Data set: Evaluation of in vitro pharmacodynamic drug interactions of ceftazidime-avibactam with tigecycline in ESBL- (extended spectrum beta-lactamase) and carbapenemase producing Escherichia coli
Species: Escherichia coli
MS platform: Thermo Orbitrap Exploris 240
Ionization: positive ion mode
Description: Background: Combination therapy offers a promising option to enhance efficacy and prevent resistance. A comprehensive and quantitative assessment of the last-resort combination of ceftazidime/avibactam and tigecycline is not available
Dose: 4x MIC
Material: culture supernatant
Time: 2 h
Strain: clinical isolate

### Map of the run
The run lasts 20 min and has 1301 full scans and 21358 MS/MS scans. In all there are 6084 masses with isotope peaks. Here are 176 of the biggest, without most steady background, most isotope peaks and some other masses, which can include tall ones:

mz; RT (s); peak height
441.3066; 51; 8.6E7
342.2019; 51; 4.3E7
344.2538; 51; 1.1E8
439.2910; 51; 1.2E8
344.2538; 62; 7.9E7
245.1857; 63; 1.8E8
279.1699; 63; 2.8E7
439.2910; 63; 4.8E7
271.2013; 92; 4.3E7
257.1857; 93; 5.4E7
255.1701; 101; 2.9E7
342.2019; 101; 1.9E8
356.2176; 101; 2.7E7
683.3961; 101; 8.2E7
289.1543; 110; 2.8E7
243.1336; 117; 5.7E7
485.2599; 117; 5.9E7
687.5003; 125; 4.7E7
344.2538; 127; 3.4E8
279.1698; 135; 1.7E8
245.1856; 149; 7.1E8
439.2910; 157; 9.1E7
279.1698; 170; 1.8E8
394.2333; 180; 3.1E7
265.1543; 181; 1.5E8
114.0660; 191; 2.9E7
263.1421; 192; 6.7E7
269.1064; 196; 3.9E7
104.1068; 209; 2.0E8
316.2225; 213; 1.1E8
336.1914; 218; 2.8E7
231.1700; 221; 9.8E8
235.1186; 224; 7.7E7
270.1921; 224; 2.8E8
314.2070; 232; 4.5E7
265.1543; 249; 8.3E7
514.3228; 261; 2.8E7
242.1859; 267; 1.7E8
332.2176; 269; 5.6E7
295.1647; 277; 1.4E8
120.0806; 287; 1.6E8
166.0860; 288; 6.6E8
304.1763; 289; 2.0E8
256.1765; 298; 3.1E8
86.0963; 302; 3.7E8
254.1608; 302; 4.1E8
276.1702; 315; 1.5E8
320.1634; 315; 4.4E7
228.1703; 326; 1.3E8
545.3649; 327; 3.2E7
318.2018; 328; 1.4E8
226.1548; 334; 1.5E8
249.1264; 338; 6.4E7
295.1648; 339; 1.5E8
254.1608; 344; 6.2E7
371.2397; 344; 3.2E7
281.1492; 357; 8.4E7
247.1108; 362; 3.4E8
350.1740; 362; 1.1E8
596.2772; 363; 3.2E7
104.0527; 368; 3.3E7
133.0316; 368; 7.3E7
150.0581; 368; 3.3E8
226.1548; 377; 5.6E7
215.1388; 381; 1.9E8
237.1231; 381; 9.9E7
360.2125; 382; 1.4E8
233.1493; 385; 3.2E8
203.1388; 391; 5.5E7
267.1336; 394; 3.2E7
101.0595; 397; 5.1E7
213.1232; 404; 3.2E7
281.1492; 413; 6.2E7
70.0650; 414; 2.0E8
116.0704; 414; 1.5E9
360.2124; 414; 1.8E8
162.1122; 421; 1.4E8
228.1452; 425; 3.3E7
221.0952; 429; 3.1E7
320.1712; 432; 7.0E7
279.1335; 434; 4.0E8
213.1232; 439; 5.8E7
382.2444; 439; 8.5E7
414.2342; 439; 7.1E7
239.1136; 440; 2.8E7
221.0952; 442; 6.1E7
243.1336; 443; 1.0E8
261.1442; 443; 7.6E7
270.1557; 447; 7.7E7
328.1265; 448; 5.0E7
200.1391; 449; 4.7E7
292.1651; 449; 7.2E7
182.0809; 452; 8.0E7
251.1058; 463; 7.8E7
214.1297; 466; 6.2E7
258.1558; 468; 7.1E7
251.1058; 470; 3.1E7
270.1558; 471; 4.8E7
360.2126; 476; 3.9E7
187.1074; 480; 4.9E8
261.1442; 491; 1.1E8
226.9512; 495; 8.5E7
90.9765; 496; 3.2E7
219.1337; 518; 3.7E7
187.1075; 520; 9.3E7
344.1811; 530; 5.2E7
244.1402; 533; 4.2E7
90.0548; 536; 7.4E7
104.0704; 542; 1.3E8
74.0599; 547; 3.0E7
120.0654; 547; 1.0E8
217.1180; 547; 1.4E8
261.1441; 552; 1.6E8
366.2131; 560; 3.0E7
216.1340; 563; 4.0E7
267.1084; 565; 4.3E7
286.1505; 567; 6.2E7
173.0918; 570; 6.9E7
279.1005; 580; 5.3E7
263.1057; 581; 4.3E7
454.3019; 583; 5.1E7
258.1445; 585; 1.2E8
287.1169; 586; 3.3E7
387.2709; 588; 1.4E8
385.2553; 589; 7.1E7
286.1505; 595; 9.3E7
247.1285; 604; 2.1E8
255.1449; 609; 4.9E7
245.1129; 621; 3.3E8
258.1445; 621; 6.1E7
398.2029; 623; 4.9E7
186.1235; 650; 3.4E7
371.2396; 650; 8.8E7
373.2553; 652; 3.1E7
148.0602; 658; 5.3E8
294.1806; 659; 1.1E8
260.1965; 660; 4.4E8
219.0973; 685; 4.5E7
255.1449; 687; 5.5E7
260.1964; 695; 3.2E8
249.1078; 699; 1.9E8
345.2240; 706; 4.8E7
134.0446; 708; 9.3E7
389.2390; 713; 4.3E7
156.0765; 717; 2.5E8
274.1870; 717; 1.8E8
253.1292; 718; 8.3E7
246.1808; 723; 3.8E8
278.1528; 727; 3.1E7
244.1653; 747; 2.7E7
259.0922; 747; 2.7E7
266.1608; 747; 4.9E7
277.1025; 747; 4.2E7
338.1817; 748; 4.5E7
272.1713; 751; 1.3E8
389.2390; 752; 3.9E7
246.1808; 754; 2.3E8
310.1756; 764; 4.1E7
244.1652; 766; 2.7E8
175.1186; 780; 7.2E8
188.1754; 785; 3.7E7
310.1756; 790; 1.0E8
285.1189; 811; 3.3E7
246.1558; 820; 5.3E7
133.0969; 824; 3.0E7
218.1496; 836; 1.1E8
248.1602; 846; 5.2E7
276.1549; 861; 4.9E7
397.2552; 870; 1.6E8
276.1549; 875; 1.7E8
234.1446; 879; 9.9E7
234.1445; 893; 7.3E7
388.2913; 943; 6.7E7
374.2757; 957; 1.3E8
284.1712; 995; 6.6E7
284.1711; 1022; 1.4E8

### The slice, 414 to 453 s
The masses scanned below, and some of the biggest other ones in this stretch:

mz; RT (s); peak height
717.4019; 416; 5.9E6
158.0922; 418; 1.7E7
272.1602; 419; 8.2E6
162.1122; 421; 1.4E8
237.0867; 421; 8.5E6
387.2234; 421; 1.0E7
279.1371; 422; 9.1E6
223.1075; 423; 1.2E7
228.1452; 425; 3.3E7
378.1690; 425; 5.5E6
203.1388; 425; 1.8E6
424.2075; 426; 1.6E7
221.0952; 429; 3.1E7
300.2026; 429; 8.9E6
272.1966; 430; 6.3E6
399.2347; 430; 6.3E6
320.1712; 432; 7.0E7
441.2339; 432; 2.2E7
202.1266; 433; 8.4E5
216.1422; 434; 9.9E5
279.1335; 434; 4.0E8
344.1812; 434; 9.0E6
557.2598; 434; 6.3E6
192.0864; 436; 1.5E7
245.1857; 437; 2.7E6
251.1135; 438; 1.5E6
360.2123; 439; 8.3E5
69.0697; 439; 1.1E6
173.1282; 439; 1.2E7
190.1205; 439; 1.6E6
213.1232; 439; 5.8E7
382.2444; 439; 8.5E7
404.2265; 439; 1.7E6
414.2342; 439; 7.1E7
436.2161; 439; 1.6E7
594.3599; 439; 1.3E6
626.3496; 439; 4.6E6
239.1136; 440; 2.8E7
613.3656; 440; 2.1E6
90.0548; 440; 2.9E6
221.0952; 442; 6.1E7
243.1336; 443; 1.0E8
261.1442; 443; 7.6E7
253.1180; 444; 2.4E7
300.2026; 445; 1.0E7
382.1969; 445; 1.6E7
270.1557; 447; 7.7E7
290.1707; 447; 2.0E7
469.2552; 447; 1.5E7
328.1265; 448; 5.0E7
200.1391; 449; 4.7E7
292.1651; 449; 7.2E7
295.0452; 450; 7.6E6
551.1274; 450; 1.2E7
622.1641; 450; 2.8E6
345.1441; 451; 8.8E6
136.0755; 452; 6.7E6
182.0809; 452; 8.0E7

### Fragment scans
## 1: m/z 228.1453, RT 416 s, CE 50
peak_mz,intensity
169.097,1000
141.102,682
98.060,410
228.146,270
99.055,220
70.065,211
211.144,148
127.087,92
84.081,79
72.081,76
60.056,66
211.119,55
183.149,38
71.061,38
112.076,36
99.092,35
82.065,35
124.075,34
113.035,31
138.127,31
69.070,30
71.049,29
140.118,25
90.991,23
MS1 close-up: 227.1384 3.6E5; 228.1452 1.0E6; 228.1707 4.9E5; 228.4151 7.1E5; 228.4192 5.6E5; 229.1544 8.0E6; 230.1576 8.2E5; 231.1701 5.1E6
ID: Ion C9H18N5O2+, likely [M+H]+ of C9H17N5O2; structure open. Likely class: Carboxylic acids and derivatives.
Possible structures for C9H17N5O2 [M+H]+ (probability): CC1NC(=O)C(CCCNC(=N)N)NC1=O (in silico) 0.15 | none of these 0.85
Annotated peaks: 70.065: C4H8N+ | 72.081: C4H10N+ | 84.081: C5H10N+ | 98.060: C5H8NO+ | 99.055: C4H7N2O+ | 127.087: C6H11N2O+ | 141.102: C7H13N2O+ loss of C2H5N3O | 169.097: C8H13N2O2+ loss of CH5N3 | 211.119: C9H15N4O2+ loss of NH3 | 228.146: C9H18N5O2+ precursor

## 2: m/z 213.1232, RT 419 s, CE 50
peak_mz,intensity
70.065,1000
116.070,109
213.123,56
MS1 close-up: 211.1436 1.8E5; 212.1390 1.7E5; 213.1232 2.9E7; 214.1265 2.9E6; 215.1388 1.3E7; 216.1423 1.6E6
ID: Tentatively Pro-Pro, O=C(O)C1CCCN1C(=O)C1CCCN1 or a related isomer (C10H16N2O3, [M+H]+). Likely class: Carboxylic acids and derivatives.
Annotated peaks: 70.065: C4H8N+ | 116.070: C5H10NO2+ loss of C5H7NO | 213.123: C10H17N2O3+ precursor

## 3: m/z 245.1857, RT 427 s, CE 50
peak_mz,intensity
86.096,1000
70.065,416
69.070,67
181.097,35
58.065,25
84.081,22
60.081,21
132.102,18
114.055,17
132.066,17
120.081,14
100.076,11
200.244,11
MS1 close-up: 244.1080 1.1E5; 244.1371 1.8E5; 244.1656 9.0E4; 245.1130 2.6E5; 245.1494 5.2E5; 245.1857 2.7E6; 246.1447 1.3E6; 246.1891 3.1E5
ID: Tentatively H-Leu-Ile-OH, CCC(C)C(NC(=O)C(N)CC(C)C)C(=O)O or a related isomer (C12H24N2O3, [M+H]+). Likely class: Carboxylic acids and derivatives.
Annotated peaks: 69.070: C5H9+ | 70.065: C4H8N+ | 86.096: C5H12N+

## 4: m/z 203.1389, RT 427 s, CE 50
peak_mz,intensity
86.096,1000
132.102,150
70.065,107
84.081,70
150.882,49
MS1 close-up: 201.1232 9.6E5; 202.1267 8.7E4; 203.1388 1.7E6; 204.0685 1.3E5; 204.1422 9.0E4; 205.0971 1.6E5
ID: Ion C9H19N2O3+, likely [M+H]+ of C9H18N2O3; structure open. Likely class: Carboxylic acids and derivatives.
Annotated peaks: 70.065: C4H8N+ | 84.081: C5H10N+ | 86.096: C5H12N+ | 132.102: C6H14NO2+ loss of C3H5NO

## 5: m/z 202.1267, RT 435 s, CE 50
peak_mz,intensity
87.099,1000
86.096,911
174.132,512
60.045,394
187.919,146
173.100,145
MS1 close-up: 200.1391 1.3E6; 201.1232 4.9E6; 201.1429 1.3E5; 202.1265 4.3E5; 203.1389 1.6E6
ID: The ion is C9H17N2O3+. The selected precursor is its M+1 isotope peak.

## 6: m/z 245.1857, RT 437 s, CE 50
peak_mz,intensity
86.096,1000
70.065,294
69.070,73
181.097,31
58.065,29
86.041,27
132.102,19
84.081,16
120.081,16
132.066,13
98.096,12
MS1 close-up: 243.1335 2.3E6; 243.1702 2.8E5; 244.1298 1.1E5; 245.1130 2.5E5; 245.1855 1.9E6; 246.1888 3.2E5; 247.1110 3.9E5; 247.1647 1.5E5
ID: Tentatively H-Leu-Ile-OH, CCC(C)C(NC(=O)C(N)CC(C)C)C(=O)O or a related isomer (C12H24N2O3, [M+H]+). Likely class: Carboxylic acids and derivatives.
Annotated peaks: 69.070: C5H9+ | 70.065: C4H8N+ | 86.096: C5H12N+

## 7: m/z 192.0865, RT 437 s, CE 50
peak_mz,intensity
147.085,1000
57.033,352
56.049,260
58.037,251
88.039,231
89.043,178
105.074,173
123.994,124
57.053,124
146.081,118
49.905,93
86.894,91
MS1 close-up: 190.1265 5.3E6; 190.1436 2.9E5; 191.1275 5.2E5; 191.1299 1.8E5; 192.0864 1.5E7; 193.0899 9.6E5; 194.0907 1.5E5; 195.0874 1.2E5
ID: Ion C7H14NO5+, likely [M+H]+ of C7H13NO5; structure open. Much of the strong signal is not assigned to this ion.

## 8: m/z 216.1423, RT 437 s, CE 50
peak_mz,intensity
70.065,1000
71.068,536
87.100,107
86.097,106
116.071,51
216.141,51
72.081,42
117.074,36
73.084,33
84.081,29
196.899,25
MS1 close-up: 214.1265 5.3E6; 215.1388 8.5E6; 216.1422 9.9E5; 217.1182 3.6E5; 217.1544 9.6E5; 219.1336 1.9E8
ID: [M+H]+ of C10H18N2O3; probably H-Pro-Val-OH, CC(C)C(NC(=O)C1CCCN1)C(=O)O or a near isomer. Likely class: Carboxylic acids and derivatives. The selected precursor is its M+1 isotope peak.

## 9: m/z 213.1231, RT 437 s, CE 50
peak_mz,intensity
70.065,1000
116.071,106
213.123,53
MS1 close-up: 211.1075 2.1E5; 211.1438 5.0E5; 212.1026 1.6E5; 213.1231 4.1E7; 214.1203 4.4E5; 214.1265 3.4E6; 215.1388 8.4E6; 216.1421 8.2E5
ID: Tentatively Pro-Pro, O=C(O)C1CCCN1C(=O)C1CCCN1 or a related isomer (C10H16N2O3, [M+H]+). Likely class: Carboxylic acids and derivatives.
Annotated peaks: 70.065: C4H8N+ | 116.071: C5H10NO2+ loss of C5H7NO | 213.123: C10H17N2O3+ precursor

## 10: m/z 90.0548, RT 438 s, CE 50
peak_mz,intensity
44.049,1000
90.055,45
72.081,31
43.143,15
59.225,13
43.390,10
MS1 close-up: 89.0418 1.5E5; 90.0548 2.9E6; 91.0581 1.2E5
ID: Tentatively Alanine, CC(N)C(=O)O (C3H7NO2, [M+H]+). Likely class: Carboxylic acids and derivatives.
Possible structures for C3H7NO2 [M+H]+ (probability): Alanine, CC(N)C(=O)O 0.51 | Sarcosine, CNCC(=O)O 0.13 | none of these 0.36
Annotated peaks: 44.049: C2H6N+ loss of CH2O2 | 90.055: C3H8NO2+ precursor

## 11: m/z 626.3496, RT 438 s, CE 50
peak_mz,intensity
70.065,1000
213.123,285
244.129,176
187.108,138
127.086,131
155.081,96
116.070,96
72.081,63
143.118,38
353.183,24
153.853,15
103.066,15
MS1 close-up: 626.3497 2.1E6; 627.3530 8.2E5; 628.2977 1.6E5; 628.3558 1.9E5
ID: Small ions: 155.081 C7H11N2O2+, 127.086 C6H11N2O+, 116.070 C5H10NO2+, 72.081 C4H10N+, 70.065 C4H8N+. Often a marker: 70.065 (proline immonium); isomers are possible. Formula candidates: C28H48N7O9+, score 0.40. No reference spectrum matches.

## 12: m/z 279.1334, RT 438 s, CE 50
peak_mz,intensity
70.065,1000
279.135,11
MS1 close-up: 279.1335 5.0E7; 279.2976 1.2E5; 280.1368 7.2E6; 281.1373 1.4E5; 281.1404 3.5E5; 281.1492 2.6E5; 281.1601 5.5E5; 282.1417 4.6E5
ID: Ion C14H19N2O4+, likely [M+H]+ of C14H18N2O4; structure open. Likely class: Carboxylic acids and derivatives. A better scan would help confirm this.
Possible structures for C14H18N2O4 [M+H]+ (probability): prolyltyrosine, O=C(O)C(Cc1ccc(O)cc1)NC(=O)C1CCCN1 0.41 | none of these 0.59
Annotated peaks: 70.065: C4H8N+ | 279.135: C14H19N2O4+ precursor

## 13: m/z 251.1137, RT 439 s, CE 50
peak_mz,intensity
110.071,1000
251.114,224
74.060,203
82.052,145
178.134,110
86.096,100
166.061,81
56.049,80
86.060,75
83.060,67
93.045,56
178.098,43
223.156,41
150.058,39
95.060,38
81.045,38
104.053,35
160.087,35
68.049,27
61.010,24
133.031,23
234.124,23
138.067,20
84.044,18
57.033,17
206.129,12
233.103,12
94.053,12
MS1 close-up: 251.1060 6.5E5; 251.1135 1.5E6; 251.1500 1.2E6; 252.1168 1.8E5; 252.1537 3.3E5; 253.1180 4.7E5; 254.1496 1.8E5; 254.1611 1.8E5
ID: Ion C11H15N4O3+, likely [M+H]+ of C11H14N4O3; structure open. Likely class: Carboxylic acids and derivatives. The spectrum may be mixed.
Annotated peaks: 56.049: C3H6N+ | 74.060: C3H8NO+ | 83.060: C4H7N2+ | 86.060: C4H8NO+ | 86.096: C5H12N+ | 93.045: C5H5N2+ | 110.071: C5H8N3+ | 166.061: C7H8N3O2+ loss of C4H7NO | 178.098: C9H12N3O+ loss of C2H3NO2 | 251.114: C11H15N4O3+ precursor

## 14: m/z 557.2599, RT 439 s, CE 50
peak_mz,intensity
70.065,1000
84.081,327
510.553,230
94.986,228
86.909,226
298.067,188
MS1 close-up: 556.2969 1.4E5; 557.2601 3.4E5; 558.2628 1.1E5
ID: Elutes with scan 12, and the two masses fit one molecule, C14H18N2O4, as [M+H]+ there and [2M+H]+ here. That would make the ion C28H37N4O8+.
Annotated peaks: 70.065: C4H8N+ | 84.081: C5H10N+ | 298.067: C11H12N3O7+

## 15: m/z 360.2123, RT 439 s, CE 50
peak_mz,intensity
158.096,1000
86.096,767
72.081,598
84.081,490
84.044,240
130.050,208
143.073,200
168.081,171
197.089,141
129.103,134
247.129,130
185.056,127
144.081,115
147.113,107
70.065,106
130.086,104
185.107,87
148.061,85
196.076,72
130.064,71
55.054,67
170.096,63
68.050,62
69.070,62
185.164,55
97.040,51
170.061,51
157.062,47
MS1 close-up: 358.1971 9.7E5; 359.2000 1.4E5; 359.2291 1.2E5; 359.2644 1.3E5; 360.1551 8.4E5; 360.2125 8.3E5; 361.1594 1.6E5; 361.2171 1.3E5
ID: Ion C16H30N3O6+, likely [M+H]+ of C16H29N3O6; structure open. The spectrum may be mixed.
Possible structures for C16H29N3O6 [M+H]+ (probability): Leu-Val-Glu, CC(C)CC(N)C(=O)NC(C(=O)NC(CCC(=O)O)C(=O)O)C(C)C 0.09 | Ile-Val-Glu, CCC(C)C(N)C(=O)NC(C(=O)NC(CCC(=O)O)C(=O)O)C(C)C 0.05 | none of these 0.86
Annotated peaks: 55.054: C4H7+ | 68.050: C4H6N+ | 69.070: C5H9+ | 70.065: C4H8N+ | 72.081: C4H10N+ | 84.044: C4H6NO+ | 84.081: C5H10N+ | 86.096: C5H12N+ | 97.040: C4H5N2O+ | 129.103: C6H13N2O+ | 130.050: C5H8NO3+ | 130.086: C6H12NO2+ | 143.073: C10H9N+• | 144.081: C10H10N+ | 147.113: C6H15N2O2+ | 148.061: C5H10NO4+ | 158.096: C11H12N+ | 168.081: C12H10N+ | 170.096: C12H12N+ | 185.056: C7H9N2O4+ | 185.107: C12H13N2+ | 185.164: C10H21N2O+ | 196.076: C13H10NO+ | 247.129: C10H19N2O5+

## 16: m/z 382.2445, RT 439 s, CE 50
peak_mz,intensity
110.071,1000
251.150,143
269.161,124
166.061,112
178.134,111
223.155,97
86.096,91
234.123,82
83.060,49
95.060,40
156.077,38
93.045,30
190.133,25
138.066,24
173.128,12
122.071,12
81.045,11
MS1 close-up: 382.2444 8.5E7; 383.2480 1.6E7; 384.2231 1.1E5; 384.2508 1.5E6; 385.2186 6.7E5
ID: Ion C18H32N5O4+, likely [M+H]+ of C18H31N5O4; structure open. Likely class: Polypeptides.
Possible structures for C18H31N5O4 [M+H]+ (probability): CC(C)CC(N)C(=O)NC(Cc1cnc[nH]1)C(=O)NC(CC(C)C)C(=O)O 0.15 | CCC(C)C(NC(=O)C(Cc1cnc[nH]1)NC(=O)C(N)CC(C)C)C(=O)O 0.09 | CCC(C)C(N)C(=O)NC(Cc1cnc[nH]1)C(=O)NC(CC(C)C)C(=O)O 0.05 | CCC(C)C(N)C(=O)NC(Cc1cnc[nH]1)C(=O)NC(C(=O)O)C(C)CC 0.04 | none of these 0.67
Annotated peaks: 83.060: C4H7N2+ | 86.096: C5H12N+ | 110.071: C5H8N3+ | 166.061: C7H8N3O2+ | 178.134: C10H16N3+ | 223.155: C11H19N4O+ | 234.123: C12H16N3O2+ | 251.150: C12H19N4O2+ | 269.161: C12H21N4O3+

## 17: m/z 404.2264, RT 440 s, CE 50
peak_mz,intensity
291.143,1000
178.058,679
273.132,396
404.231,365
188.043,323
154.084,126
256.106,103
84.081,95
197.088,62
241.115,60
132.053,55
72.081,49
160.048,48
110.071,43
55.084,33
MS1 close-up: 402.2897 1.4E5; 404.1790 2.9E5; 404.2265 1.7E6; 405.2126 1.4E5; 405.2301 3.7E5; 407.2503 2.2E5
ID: Comes out with scan 16, and together they fit one molecule, C18H31N5O4, as [M+H]+ there and [M+Na]+ here. Tentatively CCC(C)C(NC(=O)C(Cc1cnc[nH]1)NC(=O)C(N)CC(C)C)C(=O)O or a related isomer (C18H31N5O4, [M+Na]+). Likely class: Polypeptides.
Annotated peaks: 72.081: C4H10N+ | 84.081: C5H10N+ | 110.071: C5H8N3+ | 132.053: C5H7N3Na+ | 154.084: C6H13NNaO2+ | 160.048: C6H7N3NaO+ | 178.058: C6H9N3NaO2+ | 188.043: C7H7N3NaO2+ | 241.115: C9H18N2NaO4+ | 256.106: C12H15N3NaO2+ | 273.132: C12H18N4NaO2+ | 291.143: C12H20N4NaO3+ | 404.231: C18H31N5NaO4+ precursor

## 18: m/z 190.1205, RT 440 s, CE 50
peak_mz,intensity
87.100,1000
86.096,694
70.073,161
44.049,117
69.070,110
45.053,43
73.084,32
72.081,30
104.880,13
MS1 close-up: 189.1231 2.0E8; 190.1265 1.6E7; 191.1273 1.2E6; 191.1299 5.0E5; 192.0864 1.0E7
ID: Small ions: 86.096 C5H12N+, 69.070 C5H9+, 44.049 C2H6N+. Often a marker: 86.096 (leucine or isoleucine immonium); isomers are possible. Formula: undetermined. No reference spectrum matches. The spectrum may be mixed.

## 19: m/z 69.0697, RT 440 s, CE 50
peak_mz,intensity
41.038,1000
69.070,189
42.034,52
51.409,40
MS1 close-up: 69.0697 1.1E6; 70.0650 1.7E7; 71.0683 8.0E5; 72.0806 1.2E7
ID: Best ion formula, uncertain: C5H9+.
Possible structures for C5H10O [M+H-H2O]+ (probability): 2-methyl-3-buten-2-ol, C=CC(C)(C)O 0.11 | PRENOL, CC(C)=CCO 0.04 | none of these 0.85
Annotated peaks: 41.038: C3H5+ loss of C2H4 | 69.070: C5H9+ precursor

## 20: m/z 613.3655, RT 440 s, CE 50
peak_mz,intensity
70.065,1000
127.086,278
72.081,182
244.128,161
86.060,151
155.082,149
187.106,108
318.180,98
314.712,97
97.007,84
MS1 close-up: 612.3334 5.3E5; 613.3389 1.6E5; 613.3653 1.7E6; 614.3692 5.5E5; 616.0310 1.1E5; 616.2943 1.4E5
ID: Small ions: 127.086 C6H11N2O+, 86.060 C4H8NO+, 72.081 C4H10N+, 70.065 C4H8N+. Often a marker: 70.065 (proline immonium); isomers are possible. Formula: undetermined. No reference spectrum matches.

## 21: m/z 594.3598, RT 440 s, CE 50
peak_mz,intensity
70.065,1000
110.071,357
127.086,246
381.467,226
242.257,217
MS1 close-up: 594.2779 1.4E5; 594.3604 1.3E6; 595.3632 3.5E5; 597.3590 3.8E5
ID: Small ions: 127.086 C6H11N2O+, 110.071 C5H8N3+, 70.065 C4H8N+. Often a marker: 110.071 (histidine immonium), 70.065 (proline immonium); isomers are possible. Formula candidates: C28H48N7O7+, score 0.09. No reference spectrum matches.

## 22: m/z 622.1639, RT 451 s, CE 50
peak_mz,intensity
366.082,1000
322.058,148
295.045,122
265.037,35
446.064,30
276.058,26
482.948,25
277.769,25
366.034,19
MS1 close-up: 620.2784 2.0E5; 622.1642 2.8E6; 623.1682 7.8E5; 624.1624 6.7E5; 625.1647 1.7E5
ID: Formula candidates: C28H29N3NaO12+, score 0.47. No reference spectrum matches.

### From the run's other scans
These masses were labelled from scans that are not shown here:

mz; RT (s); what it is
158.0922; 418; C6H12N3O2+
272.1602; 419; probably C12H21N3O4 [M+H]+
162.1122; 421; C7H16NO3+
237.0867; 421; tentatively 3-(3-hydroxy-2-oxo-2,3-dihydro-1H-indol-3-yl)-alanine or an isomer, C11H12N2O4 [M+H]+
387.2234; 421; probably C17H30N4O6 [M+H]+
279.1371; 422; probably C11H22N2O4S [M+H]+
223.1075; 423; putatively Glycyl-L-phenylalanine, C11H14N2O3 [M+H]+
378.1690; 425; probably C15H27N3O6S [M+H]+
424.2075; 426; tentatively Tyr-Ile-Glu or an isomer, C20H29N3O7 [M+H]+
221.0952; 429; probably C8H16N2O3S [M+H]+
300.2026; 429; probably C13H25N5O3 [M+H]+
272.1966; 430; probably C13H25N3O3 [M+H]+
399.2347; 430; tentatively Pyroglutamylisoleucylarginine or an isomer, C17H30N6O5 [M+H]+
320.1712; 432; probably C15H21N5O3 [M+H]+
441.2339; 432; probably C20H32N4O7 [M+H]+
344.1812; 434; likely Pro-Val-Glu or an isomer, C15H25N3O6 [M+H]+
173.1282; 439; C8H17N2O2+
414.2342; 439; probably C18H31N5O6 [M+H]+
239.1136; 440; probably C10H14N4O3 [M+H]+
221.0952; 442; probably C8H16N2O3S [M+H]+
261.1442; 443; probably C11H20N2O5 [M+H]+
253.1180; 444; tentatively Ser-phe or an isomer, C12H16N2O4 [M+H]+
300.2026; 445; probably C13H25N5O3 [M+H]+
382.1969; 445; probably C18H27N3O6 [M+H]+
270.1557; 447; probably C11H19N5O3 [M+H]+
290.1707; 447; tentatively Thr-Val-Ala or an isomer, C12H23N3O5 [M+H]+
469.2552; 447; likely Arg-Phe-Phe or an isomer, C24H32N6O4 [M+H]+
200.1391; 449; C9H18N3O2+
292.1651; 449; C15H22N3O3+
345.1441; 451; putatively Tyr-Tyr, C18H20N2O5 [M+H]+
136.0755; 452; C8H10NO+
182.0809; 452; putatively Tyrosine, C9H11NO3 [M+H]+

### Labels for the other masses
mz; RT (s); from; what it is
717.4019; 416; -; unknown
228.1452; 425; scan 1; probably C9H17N5O2 [M+H]+
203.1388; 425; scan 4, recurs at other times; probably C9H18N2O3 [M+H]+ (perhaps background, or a peak's tail)
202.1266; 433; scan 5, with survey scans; probably an isotope peak of 201.1232
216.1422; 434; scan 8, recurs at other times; perhaps an isotope peak of C10H19N2O3+ (perhaps background, or a peak's tail)
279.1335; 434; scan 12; probably C14H18N2O4 [M+H]+
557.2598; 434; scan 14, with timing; probably [2M+H]+ of the molecule that gives 279.1335 (C14H18N2O4)
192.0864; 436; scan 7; probably C7H13NO5 [M+H]+ (the spectrum may be mixed)
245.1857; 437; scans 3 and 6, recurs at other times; tentatively H-Leu-Ile-OH or an isomer, C12H24N2O3 [M+H]+ (perhaps background, or a peak's tail)
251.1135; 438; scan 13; probably C11H14N4O3 [M+H]+ (the spectrum may be mixed)
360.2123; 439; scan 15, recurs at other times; probably C16H29N3O6 [M+H]+ (the spectrum may be mixed) (perhaps background, or a peak's tail)
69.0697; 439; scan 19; tentatively C5H9+
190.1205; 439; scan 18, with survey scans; probably an isotope peak of 189.1231
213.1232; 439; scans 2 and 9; tentatively Pro-Pro or an isomer, C10H16N2O3 [M+H]+
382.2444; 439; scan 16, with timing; probably [M+H]+ of the molecule that gives 404.2265 (C18H31N5O4)
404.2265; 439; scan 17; tentatively CCC(C)C(NC(=O)C(Cc1cnc[nH]1)NC(=O)C(N)CC(C)C)C(=O)O or an isomer, C18H31N5O4 [M+Na]+
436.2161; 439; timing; probably [M+Na]+ of the molecule that gives 414.2342 (C18H31N5O6)
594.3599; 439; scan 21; unknown
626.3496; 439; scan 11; unknown
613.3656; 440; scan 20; unknown
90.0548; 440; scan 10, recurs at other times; tentatively Alanine, C3H7NO2 [M+H]+ (perhaps background, or a peak's tail)
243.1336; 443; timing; probably [M+H-H2O]+ of the molecule that gives 261.1442 (C11H20N2O5)
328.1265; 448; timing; probably [M+K]+ of the molecule that gives 290.1707 (tentatively Thr-Val-Ala or an isomer)
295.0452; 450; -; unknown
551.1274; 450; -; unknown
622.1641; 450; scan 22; unknown

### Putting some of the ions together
- At 434 s, 2 masses probably come from one molecule, C14H18N2O4: 279.1335 [M+H]+ and 557.2598 [2M+H]+.
- At 439 s, 2 masses probably come from one molecule, tentatively CCC(C)C(NC(=O)C(Cc1cnc[nH]1)NC(=O)C(N)CC(C)C)C(=O)O or an isomer (C18H31N5O4): 404.2265 [M+Na]+ and 382.2444 [M+H]+.
- At 439 s, 2 masses probably come from one molecule, C18H31N5O6: 414.2342 [M+H]+ and 436.2161 [M+Na]+.
- At 443 s, 2 masses probably come from one molecule, C11H20N2O5: 261.1442 [M+H]+ and 243.1336 [M+H-H2O]+.
- At 447 s, 2 masses probably come from one molecule, tentatively Thr-Val-Ala or an isomer (C12H23N3O5): 290.1707 [M+H]+ and 328.1265 [M+K]+.